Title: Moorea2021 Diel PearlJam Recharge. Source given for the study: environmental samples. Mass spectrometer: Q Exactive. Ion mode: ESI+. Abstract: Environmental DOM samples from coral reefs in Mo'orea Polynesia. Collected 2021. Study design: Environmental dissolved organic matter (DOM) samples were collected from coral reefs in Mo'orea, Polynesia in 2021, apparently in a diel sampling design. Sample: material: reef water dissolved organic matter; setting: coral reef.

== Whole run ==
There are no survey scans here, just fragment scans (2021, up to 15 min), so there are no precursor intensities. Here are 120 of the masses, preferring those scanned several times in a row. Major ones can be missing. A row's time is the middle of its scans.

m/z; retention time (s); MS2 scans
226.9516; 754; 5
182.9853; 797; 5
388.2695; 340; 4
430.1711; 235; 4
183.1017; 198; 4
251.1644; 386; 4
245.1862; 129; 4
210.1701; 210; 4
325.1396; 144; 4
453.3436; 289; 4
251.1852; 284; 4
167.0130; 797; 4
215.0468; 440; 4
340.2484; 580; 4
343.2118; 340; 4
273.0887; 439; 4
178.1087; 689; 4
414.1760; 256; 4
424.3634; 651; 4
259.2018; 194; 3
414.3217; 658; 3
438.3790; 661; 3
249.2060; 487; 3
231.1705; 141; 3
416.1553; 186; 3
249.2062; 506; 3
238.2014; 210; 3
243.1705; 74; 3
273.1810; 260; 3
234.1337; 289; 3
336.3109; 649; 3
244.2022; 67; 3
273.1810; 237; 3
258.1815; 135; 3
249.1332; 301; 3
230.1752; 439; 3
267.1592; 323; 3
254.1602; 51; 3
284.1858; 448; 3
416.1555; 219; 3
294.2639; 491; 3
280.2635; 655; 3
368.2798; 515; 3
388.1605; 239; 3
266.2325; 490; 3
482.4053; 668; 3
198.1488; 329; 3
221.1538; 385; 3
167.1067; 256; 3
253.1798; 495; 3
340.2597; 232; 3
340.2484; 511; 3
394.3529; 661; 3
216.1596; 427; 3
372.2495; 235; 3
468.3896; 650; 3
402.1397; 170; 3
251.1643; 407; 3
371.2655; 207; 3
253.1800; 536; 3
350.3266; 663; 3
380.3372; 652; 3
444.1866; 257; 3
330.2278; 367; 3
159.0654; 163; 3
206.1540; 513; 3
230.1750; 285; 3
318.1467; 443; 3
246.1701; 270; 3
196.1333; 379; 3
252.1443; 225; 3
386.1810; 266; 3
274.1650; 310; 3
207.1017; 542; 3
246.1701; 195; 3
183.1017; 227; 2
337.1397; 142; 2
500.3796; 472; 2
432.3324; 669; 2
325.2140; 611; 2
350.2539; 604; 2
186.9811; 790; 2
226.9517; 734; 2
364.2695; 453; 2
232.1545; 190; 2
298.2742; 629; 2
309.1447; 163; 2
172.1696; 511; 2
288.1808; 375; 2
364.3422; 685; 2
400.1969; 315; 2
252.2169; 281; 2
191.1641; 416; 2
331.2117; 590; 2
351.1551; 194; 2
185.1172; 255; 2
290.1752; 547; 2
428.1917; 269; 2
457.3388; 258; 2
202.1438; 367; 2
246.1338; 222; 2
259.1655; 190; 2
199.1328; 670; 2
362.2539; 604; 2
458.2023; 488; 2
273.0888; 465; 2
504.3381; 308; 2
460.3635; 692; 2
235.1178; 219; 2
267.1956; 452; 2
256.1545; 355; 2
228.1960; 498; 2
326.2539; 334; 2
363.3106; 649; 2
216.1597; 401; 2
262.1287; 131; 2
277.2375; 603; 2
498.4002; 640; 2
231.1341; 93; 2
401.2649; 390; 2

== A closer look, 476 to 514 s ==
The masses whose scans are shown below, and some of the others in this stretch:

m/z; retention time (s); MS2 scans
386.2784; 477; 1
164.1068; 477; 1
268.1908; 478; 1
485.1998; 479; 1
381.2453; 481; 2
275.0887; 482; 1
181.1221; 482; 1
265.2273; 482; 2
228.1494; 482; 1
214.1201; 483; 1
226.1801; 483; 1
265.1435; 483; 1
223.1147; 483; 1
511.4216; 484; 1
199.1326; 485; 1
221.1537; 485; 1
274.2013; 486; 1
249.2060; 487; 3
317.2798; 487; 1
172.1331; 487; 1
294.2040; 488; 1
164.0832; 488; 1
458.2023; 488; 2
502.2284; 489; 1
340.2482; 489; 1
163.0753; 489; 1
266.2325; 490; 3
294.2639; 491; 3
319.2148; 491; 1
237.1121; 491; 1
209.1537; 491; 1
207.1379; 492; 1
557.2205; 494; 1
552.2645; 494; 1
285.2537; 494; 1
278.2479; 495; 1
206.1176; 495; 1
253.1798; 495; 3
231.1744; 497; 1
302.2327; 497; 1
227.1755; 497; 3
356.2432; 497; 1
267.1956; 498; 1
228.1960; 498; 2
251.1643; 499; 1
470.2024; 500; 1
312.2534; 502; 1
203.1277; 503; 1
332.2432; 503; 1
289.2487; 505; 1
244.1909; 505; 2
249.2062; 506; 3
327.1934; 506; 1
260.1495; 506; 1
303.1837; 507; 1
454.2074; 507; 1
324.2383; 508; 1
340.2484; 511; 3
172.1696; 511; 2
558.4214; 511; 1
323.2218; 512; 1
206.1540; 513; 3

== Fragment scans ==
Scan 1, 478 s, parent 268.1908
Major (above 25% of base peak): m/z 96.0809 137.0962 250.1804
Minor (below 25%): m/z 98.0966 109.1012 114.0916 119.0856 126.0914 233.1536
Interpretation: The ion is C15H26NO3+.
Assigned peaks:
  96.0809 = C6H10N+
  98.0966 = C6H12N+
  109.1012 = C8H13+
  114.0916 = C6H12NO+
  119.0856 = C9H11+
  126.0914 = C7H12NO+
  137.0962 = C9H13O+
  233.1536 = C15H21O2+
  250.1804 = C15H24NO2+
Structure candidates for C15H25NO3 [M+H]+, most likely first:
  2-[1-[(2-oxoazepan-1-yl)methyl]cyclohexyl]acetic acid, O=C(O)CC1(CN2CCCCCC2=O)CCCCC1, p=28%
  none of these, p=72%

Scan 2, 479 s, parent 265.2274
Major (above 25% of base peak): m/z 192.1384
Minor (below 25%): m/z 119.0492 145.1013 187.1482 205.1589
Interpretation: Tentative formulas, best first: C16H29N2O+ 0.60. Top candidate: [M+H]+ of C16H28N2O. Under C16H29N2O+: assigned product ions: 205.1589 C14H21O+, 192.1384 C12H18NO+, 187.1482 C14H19+, 145.1013 C11H13+, 119.0492 C8H7O+.

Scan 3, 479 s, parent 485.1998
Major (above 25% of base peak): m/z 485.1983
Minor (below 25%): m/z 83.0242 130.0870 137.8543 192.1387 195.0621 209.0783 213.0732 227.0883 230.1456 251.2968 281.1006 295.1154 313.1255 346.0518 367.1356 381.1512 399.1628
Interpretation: Likely formula C21H34O11 ([M+Na]+, ion C21H34NaO11+). Class: Carboxylic acids and derivatives.
Assigned peaks:
  195.0621 = C8H12NaO4+
  209.0783 = C9H14NaO4+
  213.0732 = C8H14NaO5+
  227.0883 = C9H16NaO5+
  281.1006 = C12H18NaO6+
  295.1154 = C13H20NaO6+
  313.1255 = C13H22NaO7+
  346.0518 = C11H15NaO11+•
  367.1356 = C16H24NaO8+
  381.1512 = C17H26NaO8+
  399.1628 = C17H28NaO9+
  485.1983 = C21H34NaO11+ precursor
Structure candidates for C21H34O11 [M+Na]+, most likely first:
  COC(=O)CC(C)OC(=O)CC(C)OC(=O)CC(C)OC(=O)CC(C)OC(=O)CC(C)O (in silico), p=20%
  none of these, p=80%

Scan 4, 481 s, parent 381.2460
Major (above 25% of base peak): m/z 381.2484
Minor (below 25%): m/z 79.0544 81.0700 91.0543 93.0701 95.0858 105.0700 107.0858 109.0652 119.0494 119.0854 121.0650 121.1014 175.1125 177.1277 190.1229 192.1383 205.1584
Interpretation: Small ions: 121.1014 C9H13+, 121.0650 C8H9O+, 119.0854 C9H11+, 109.0652 C7H9O+, 107.0858 C8H11+, 105.0700 C8H9+, 95.0858 C7H11+, 93.0701 C7H9+, 91.0543 C7H7+, 81.0700 C6H9+, 79.0544 C6H7+. Commonly read as 91.0543 (benzyl or tropylium), though other structures fit.

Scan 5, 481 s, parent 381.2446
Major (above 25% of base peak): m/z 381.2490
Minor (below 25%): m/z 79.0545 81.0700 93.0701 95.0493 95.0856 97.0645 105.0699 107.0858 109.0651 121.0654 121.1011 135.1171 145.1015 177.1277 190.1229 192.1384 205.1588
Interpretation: Small ions: 145.1015 C11H13+, 135.1171 C10H15+, 121.1011 C9H13+, 121.0654 C8H9O+, 109.0651 C7H9O+, 107.0858 C8H11+, 105.0699 C8H9+, 97.0645 C6H9O+, 95.0856 C7H11+, 95.0493 C6H7O+, 93.0701 C7H9+, 81.0700 C6H9+, 79.0545 C6H7+.

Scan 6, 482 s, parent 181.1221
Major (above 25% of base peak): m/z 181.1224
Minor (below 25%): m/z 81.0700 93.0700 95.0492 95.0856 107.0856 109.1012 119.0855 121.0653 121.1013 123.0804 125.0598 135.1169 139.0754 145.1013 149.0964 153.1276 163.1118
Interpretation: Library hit: Dihydroactinidiolide; C11H16O2; [M+H]+; CC1(C)CCCC2(C)OC(=O)C=C12. Class: Benzofurans.
Assigned peaks:
  81.0700 = C6H9+
  93.0700 = C7H9+
  95.0856 = C7H11+
  107.0856 = C8H11+
  109.1012 = C8H13+
  119.0855 = C9H11+
  121.0653 = C8H9O+
  121.1013 = C9H13+
  123.0804 = C8H11O+
  125.0598 = C7H9O2+
  135.1169 = C10H15+
  139.0754 = C8H11O2+
  145.1013 = C11H13+
  153.1276 = C10H17O+
  163.1118 = C11H15O+
  181.1224 = C11H17O2+ precursor

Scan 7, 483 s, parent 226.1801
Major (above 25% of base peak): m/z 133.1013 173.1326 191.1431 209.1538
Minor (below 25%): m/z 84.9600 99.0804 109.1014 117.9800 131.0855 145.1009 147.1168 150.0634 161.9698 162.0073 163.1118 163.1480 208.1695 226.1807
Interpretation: The ion is C13H24NO2+.
Assigned peaks:
  99.0804 = C6H11O+
  109.1014 = C8H13+
  131.0855 = C10H11+
  133.1013 = C10H13+
  145.1009 = C11H13+
  147.1168 = C11H15+
  163.1118 = C11H15O+
  163.1480 = C12H19+
  173.1326 = C13H17+
  191.1431 = C13H19O+
  208.1695 = C13H22NO+
  209.1538 = C13H21O2+
  226.1807 = C13H24NO2+ precursor

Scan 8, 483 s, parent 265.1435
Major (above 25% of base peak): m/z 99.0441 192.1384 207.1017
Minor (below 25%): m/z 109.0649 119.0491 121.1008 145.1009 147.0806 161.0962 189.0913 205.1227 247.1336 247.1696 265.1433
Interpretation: The ion is C15H21O4+.
Assigned peaks:
  99.0441 = C5H7O2+
  109.0649 = C7H9O+
  119.0491 = C8H7O+
  121.1008 = C9H13+
  145.1009 = C11H13+
  147.0806 = C10H11O+
  161.0962 = C11H13O+
  189.0913 = C12H13O2+
  205.1227 = C13H17O2+
  207.1017 = C12H15O3+
  247.1336 = C15H19O3+
  265.1433 = C15H21O4+ precursor

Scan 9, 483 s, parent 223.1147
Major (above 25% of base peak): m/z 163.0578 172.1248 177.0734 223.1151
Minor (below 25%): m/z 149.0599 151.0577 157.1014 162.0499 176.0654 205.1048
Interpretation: Likely formula C13H18OS ([M+H]+, ion C13H19OS+). Class: Thiophenols.
Assigned peaks:
  151.0577 = C9H11S+
  157.1014 = C12H13+
  163.0578 = C10H11S+
  172.1248 = C13H16+•
  176.0654 = C11H12S+•
  177.0734 = C11H13S+
  205.1048 = C13H17S+
  223.1151 = C13H19OS+ precursor

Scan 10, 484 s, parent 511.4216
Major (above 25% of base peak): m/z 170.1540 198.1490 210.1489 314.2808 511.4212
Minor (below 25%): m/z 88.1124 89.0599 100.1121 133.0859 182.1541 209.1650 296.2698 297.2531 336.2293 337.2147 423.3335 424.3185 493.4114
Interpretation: Likely formula C28H54N4O4 ([M+H]+, ion C28H55N4O4+).
Assigned peaks:
  88.1124 = C5H14N+
  100.1121 = C6H14N+
  170.1540 = C10H20NO+
  182.1541 = C11H20NO+
  198.1490 = C11H20NO2+
  209.1650 = C12H21N2O+
  210.1489 = C12H20NO2+
  296.2698 = C17H34N3O+
  297.2531 = C17H33N2O2+
  314.2808 = C17H36N3O2+
  423.3335 = C23H43N4O3+
  424.3185 = C23H42N3O4+
  493.4114 = C28H53N4O3+
  511.4212 = C28H55N4O4+ precursor
Structure candidates for C28H54N4O4 [M+H]+, most likely first:
  CCCCCNC(=O)CCCCC(=O)NCCCCCCNC(=O)CCCCC(=O)NCCCCC (in silico), p=17%
  none of these, p=83%

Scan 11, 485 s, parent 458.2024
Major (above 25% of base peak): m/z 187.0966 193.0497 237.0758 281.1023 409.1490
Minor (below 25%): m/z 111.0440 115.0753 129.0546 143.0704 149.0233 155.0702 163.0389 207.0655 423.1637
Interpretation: Likely formula C21H28O10 ([M+NH4]+, ion C21H32NO10+).
Assigned peaks:
  111.0440 = C6H7O2+
  115.0753 = C6H11O2+
  129.0546 = C6H9O3+
  143.0704 = C7H11O3+
  149.0233 = C8H5O3+
  155.0702 = C8H11O3+
  163.0389 = C9H7O3+
  187.0966 = C9H15O4+
  193.0497 = C10H9O4+
  207.0655 = C11H11O4+
  237.0758 = C12H13O5+
  281.1023 = C14H17O6+
  409.1490 = C20H25O9+

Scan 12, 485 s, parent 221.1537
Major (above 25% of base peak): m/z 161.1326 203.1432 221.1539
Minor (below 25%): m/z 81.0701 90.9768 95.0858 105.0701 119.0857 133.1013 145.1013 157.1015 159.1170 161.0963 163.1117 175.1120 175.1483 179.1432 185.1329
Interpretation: The ion is C14H21O2+.
Assigned peaks:
  81.0701 = C6H9+
  95.0858 = C7H11+
  105.0701 = C8H9+
  119.0857 = C9H11+
  133.1013 = C10H13+
  145.1013 = C11H13+
  157.1015 = C12H13+
  159.1170 = C12H15+
  161.0963 = C11H13O+
  161.1326 = C12H17+
  163.1117 = C11H15O+
  175.1120 = C12H15O+
  175.1483 = C13H19+
  179.1432 = C12H19O+
  185.1329 = C14H17+
  203.1432 = C14H19O+
  221.1539 = C14H21O2+ precursor

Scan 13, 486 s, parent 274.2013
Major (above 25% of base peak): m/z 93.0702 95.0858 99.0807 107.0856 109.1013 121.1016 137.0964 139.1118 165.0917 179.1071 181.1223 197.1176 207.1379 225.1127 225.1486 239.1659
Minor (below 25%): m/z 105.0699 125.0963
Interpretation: The ion is C14H28NO4+.
Assigned peaks:
  93.0702 = C7H9+
  95.0858 = C7H11+
  99.0807 = C6H11O+
  105.0699 = C8H9+
  107.0856 = C8H11+
  109.1013 = C8H13+
  121.1016 = C9H13+
  125.0963 = C8H13O+
  137.0964 = C9H13O+
  139.1118 = C9H15O+
  179.1071 = C11H15O2+
  181.1223 = C11H17O2+
  197.1176 = C11H17O3+
  207.1379 = C13H19O2+
  225.1486 = C13H21O3+

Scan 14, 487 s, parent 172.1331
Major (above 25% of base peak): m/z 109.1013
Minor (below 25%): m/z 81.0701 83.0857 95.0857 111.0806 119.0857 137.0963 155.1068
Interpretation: The ion is C9H18NO2+.
Assigned peaks:
  81.0701 = C6H9+
  83.0857 = C6H11+
  95.0857 = C7H11+
  109.1013 = C8H13+
  111.0806 = C7H11O+
  119.0857 = C9H11+
  137.0963 = C9H13O+
  155.1068 = C9H15O2+

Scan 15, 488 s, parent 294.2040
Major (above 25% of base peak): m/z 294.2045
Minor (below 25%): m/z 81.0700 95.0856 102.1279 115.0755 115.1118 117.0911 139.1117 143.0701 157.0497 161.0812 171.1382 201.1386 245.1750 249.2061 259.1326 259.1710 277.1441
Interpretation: The ion is C15H29NNaO3+. This ion alone may not settle the call.
Assigned peaks:
  81.0700 = C6H9+
  95.0856 = C7H11+
  102.1279 = C6H16N+
  115.0755 = C6H11O2+
  115.1118 = C7H15O+
  117.0911 = C6H13O2+
  139.1117 = C9H15O+
  143.0701 = C7H11O3+
  171.1382 = C10H19O2+
  294.2045 = C15H29NNaO3+ precursor

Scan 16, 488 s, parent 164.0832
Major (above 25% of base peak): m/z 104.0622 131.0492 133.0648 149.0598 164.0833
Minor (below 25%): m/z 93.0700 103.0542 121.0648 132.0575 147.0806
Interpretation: Level 4: C10H12O2+.
Assigned peaks:
  93.0700 = C7H9+
  103.0542 = C8H7+
  104.0622 = C8H8+•
  121.0648 = C8H9O+
  131.0492 = C9H7O+
  132.0575 = C9H8O+•
  133.0648 = C9H9O+
  147.0806 = C10H11O+
  149.0598 = C9H9O2+
  164.0833 = C10H12O2+ precursor

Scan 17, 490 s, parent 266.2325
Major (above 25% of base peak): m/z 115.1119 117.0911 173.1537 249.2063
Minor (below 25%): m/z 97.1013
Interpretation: Likely Tri(propylene glycol) butyl ether, CCCCOCC(C)OCC(C)OCC(C)O (C13H28O4, [M+NH4]+). Class: Organooxygen compounds.
Assigned peaks:
  97.1013 = C7H13+
  115.1119 = C7H15O+ (*C(C)COCCCC)
  117.0911 = C6H13O2+ (*CC(C)OCC(C)O)
  173.1537 = C10H21O2+ (*C(C)COC(C)COCCCC)
  249.2063 = C13H29O4+
Structure candidates for C13H28O4 [M+NH4]+, most likely first:
  Tri(propylene glycol) butyl ether, CCCCOCC(C)OCC(C)OCC(C)O, p=71%
  3-[3-(3-butoxypropoxy)propoxy]propan-1-ol, CCCCOCCCOCCCOCCCO, p=8%
  none of these, p=21%

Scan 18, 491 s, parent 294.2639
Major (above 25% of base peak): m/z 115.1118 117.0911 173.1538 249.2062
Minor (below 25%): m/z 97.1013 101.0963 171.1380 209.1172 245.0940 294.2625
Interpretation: Likely formula C15H32O4 ([M+NH4]+, ion C15H36NO4+).
Assigned peaks:
  97.1013 = C7H13+
  101.0963 = C6H13O+
  115.1118 = C7H15O+
  117.0911 = C6H13O2+
  249.2062 = C13H29O4+
  294.2625 = C15H36NO4+ precursor
Structure candidates for C15H32O4 [M+NH4]+, most likely first:
  1-[2-[2-(2-ethoxypropoxy)propoxy]propoxy]butane, CCCCOCC(C)OCC(C)OCC(C)OCC, p=11%
  none of these, p=89%

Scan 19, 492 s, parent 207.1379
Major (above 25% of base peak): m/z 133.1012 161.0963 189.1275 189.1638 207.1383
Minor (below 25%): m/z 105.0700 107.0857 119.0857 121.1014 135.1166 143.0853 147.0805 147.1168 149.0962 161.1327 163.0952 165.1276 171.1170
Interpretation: Likely formula C13H18O2 ([M+H]+, ion C13H19O2+).
Assigned peaks:
  105.0700 = C8H9+
  107.0857 = C8H11+
  119.0857 = C9H11+
  121.1014 = C9H13+
  133.1012 = C10H13+
  135.1166 = C10H15+
  143.0853 = C11H11+
  147.0805 = C10H11O+
  147.1168 = C11H15+
  149.0962 = C10H13O+
  161.0963 = C11H13O+
  161.1327 = C12H17+
  165.1276 = C11H17O+
  171.1170 = C13H15+
  189.1275 = C13H17O+
  207.1383 = C13H19O2+ precursor

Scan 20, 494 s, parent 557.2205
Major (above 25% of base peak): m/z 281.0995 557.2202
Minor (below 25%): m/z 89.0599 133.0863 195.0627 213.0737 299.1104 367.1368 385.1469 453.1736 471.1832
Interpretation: Likely CC(O)CC(=O)OC(C)CC(=O)OC(C)CC(=O)OC(C)CC(=O)OC(C)CC(=O)OC(C)CC(=O)O (C24H38O13, [M+Na]+). Class: Carboxylic acids and derivatives.
Assigned peaks:
  89.0599 = C4H9O2+
  133.0863 = C6H13O3+ (*C(C)OC(=O)CC(C)O)
  195.0627 = C8H12NaO4+
  213.0737 = C8H14NaO5+
  281.0995 = C12H18NaO6+
  299.1104 = C12H20NaO7+
  367.1368 = C16H24NaO8+
  385.1469 = C16H26NaO9+
  453.1736 = C20H30NaO10+
  471.1832 = C20H32NaO11+
  557.2202 = C24H38NaO13+ precursor
Structure candidates for C24H38O13 [M+Na]+, most likely first:
  CC(O)CC(=O)OC(C)CC(=O)OC(C)CC(=O)OC(C)CC(=O)OC(C)CC(=O)OC(C)CC(=O)O, p=79%
  none of these, p=21%

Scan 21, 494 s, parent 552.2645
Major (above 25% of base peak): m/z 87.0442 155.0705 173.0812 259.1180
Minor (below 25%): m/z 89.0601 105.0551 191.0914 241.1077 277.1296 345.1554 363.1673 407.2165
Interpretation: Appears at about the same time as scan 20, and the two masses fit one molecule, C24H38O13, as [M+Na]+ there and [M+NH4]+ here. Likely CC(O)CC(=O)OC(C)CC(=O)OC(C)CC(=O)OC(C)CC(=O)OC(C)CC(=O)OC(C)CC(=O)O (C24H38O13, [M+NH4]+). Class: Carboxylic acids and derivatives.
Assigned peaks:
  87.0442 = C4H7O2+
  89.0601 = C4H9O2+
  105.0551 = C4H9O3+
  155.0705 = C8H11O3+
  173.0812 = C8H13O4+
  191.0914 = C8H15O5+
  241.1077 = C12H17O5+
  259.1180 = C12H19O6+
  345.1554 = C16H25O8+
Structure candidates for C24H38O13 [M+NH4]+, most likely first:
  CC(O)CC(=O)OC(C)CC(=O)OC(C)CC(=O)OC(C)CC(=O)OC(C)CC(=O)OC(C)CC(=O)O, p=76%
  none of these, p=24%

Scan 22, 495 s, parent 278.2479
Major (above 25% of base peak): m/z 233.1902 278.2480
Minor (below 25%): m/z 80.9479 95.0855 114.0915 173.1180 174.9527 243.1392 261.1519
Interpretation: Likely formula C18H31NO ([M+H]+, ion C18H32NO+).
Assigned peaks:
  95.0855 = C7H11+
  114.0915 = C6H12NO+
  233.1902 = C16H25O+
  278.2480 = C18H32NO+ precursor
Structure candidates for C18H31NO [M+H]+, most likely first:
  2,6-ditert-butyl-4-[2-(dimethylamino)ethyl]phenol, CN(C)CCc1cc(C(C)(C)C)c(O)c(C(C)(C)C)c1, p=11%
  none of these, p=89%

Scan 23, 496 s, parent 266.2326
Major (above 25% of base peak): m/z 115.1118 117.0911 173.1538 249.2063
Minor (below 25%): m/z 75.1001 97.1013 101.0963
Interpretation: Likely Tri(propylene glycol) butyl ether, CCCCOCC(C)OCC(C)OCC(C)O (C13H28O4, [M+NH4]+). Class: Organooxygen compounds.
Assigned peaks:
  97.1013 = C7H13+
  101.0963 = C6H13O+
  115.1118 = C7H15O+ (*C(C)COCCCC)
  117.0911 = C6H13O2+ (*CC(C)OCC(C)O)
  173.1538 = C10H21O2+ (*C(C)COC(C)COCCCC)
  249.2063 = C13H29O4+
Structure candidates for C13H28O4 [M+NH4]+, most likely first:
  Tri(propylene glycol) butyl ether, CCCCOCC(C)OCC(C)OCC(C)O, p=71%
  3-[3-(3-butoxypropoxy)propoxy]propan-1-ol, CCCCOCCCOCCCOCCCO, p=8%
  none of these, p=21%

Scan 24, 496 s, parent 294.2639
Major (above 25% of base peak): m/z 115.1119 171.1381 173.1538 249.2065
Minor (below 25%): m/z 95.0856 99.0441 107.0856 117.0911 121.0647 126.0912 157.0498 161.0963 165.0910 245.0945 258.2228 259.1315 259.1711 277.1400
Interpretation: Likely formula C15H32O4 ([M+NH4]+, ion C15H36NO4+).
Assigned peaks:
  95.0856 = C7H11+
  99.0441 = C5H7O2+
  107.0856 = C8H11+
  115.1119 = C7H15O+
  117.0911 = C6H13O2+
  249.2065 = C13H29O4+
Structure candidates for C15H32O4 [M+NH4]+, most likely first:
  1-[2-[2-(2-ethoxypropoxy)propoxy]propoxy]butane, CCCCOCC(C)OCC(C)OCC(C)OCC, p=11%
  none of these, p=89%

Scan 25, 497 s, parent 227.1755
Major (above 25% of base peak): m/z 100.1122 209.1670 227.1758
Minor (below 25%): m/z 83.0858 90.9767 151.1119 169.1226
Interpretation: [M+H]+ of C12H22N2O2; best candidate, uncertain: 1,8-diazacyclotetradecane-2,7-dione, O=C1CCCCC(=O)NCCCCCCN1.
Assigned peaks:
  83.0858 = C6H11+
  100.1122 = C6H14N+
  151.1119 = C10H15O+
  169.1226 = C10H17O2+
  227.1758 = C12H23N2O2+ precursor
Structure candidates for C12H22N2O2 [M+H]+, most likely first:
  1,8-diazacyclotetradecane-2,7-dione, O=C1CCCCC(=O)NCCCCCCN1, p=62%
  none of these, p=38%

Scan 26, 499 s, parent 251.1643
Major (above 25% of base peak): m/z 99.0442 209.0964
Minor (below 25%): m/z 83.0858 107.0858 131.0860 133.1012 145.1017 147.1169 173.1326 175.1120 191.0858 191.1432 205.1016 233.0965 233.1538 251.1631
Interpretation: Likely formula C15H22O3 ([M+H]+, ion C15H23O3+). Some main peaks are unassigned, so the spectrum may be mixed.

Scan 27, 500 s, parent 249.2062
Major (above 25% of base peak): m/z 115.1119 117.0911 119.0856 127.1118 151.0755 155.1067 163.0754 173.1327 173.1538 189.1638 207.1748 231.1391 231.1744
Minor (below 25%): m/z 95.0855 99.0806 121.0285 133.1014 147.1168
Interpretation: Likely formula C13H28O4 ([M+H]+, ion C13H29O4+). This scan alone may not settle the call.
Assigned peaks:
  95.0855 = C7H11+
  99.0806 = C6H11O+
  115.1119 = C7H15O+
  117.0911 = C6H13O2+
  119.0856 = C9H11+
  127.1118 = C8H15O+
  133.1014 = C10H13+
  147.1168 = C11H15+
  173.1538 = C10H21O2+

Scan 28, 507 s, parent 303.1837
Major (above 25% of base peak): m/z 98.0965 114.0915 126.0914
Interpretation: Small ions: 126.0914 C7H12NO+, 114.0915 C6H12NO+, 98.0965 C6H12N+.

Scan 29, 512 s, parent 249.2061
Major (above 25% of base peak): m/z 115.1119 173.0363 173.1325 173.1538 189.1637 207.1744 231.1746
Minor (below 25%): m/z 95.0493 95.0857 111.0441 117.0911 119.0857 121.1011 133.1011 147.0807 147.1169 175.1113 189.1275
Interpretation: Tentative composition C13H29O4+. This scan alone may not settle the call.

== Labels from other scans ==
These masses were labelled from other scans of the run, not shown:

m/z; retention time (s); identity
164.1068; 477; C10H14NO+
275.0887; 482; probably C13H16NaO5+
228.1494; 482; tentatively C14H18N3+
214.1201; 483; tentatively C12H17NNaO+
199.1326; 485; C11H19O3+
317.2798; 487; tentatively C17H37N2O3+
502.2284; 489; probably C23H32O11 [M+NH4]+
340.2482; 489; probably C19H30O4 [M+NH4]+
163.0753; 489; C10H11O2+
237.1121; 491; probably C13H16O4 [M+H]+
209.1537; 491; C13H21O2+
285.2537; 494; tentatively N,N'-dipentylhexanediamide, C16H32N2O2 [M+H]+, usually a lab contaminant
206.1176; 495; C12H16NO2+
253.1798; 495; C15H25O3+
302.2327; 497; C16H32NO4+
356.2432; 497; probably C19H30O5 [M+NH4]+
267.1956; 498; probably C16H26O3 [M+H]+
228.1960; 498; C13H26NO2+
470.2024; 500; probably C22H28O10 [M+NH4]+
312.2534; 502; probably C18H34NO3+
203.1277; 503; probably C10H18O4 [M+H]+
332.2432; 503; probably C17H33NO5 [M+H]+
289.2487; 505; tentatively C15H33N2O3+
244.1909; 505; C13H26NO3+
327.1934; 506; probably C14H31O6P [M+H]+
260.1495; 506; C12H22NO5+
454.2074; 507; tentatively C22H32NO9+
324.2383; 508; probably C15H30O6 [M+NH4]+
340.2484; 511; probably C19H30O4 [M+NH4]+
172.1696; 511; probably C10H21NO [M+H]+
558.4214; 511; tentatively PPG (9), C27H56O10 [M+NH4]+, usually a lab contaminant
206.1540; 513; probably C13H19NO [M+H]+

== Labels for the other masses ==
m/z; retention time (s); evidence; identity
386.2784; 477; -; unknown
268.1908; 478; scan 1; C15H26NO3+
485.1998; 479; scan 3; probably C21H34O11 [M+Na]+
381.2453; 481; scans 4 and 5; unknown
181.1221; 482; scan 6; putatively Dihydroactinidiolide, C11H16O2 [M+H]+
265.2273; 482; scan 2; unknown
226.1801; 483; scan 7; C13H24NO2+
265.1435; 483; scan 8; C15H21O4+
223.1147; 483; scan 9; probably C13H18OS [M+H]+
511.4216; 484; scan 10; probably C28H54N4O4 [M+H]+
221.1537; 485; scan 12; C14H21O2+
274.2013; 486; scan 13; C14H28NO4+
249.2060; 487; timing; probably [M+H]+ of the molecule that gives 266.2325 (likely Tri(propylene glycol) butyl ether), usually a lab contaminant
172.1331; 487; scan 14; C9H18NO2+
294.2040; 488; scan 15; probably C15H29NNaO3+
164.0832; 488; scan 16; C10H12O2+
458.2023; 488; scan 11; probably C21H28O10 [M+NH4]+
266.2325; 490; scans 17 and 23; likely Tri(propylene glycol) butyl ether, C13H28O4 [M+NH4]+, usually a lab contaminant
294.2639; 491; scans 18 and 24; probably C15H32O4 [M+NH4]+
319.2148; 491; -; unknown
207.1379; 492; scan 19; probably C13H18O2 [M+H]+
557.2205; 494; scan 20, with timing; probably [M+Na]+ of the molecule that gives 552.2645 (C24H38O13), usually a lab contaminant
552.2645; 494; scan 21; likely CC(O)CC(=O)OC(C)CC(=O)OC(C)CC(=O)OC(C)CC(=O)OC(C)CC(=O)OC(C)CC(=O)O, C24H38O13 [M+NH4]+, usually a lab contaminant
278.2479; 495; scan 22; probably C18H31NO [M+H]+
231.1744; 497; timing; probably [M+H-2H2O]+ of the molecule that gives 267.1956 (C16H26O3)
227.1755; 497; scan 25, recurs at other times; tentatively 1,8-diazacyclotetradecane-2,7-dione, C12H22N2O2 [M+H]+, usually a lab contaminant (perhaps background, or a peak's tail)
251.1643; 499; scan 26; probably C15H22O3 [M+H]+ (the spectrum may be mixed)
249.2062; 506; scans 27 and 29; probably C13H28O4 [M+H]+
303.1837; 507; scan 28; unknown
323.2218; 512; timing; probably [M+H]+ of the molecule that gives 340.2484 (C19H30O4)

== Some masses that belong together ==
- At 490 s, 2 masses probably come from one molecule, likely Tri(propylene glycol) butyl ether (C13H28O4), usually a lab contaminant: 266.2325 [M+NH4]+ and 249.2060 [M+H]+.
- At 494 s, 2 masses probably come from one molecule, likely CC(O)CC(=O)OC(C)CC(=O)OC(C)CC(=O)OC(C)CC(=O)OC(C)CC(=O)OC(C)CC(=O)O (C24H38O13), usually a lab contaminant: 552.2645 [M+NH4]+ and 557.2205 [M+Na]+.
- At 498 s, 2 masses probably come from one molecule, C16H26O3: 267.1956 [M+H]+ and 231.1744 [M+H-2H2O]+.
- At 511 s, 2 masses probably come from one molecule, C19H30O4: 340.2484 [M+NH4]+ and 323.2218 [M+H]+.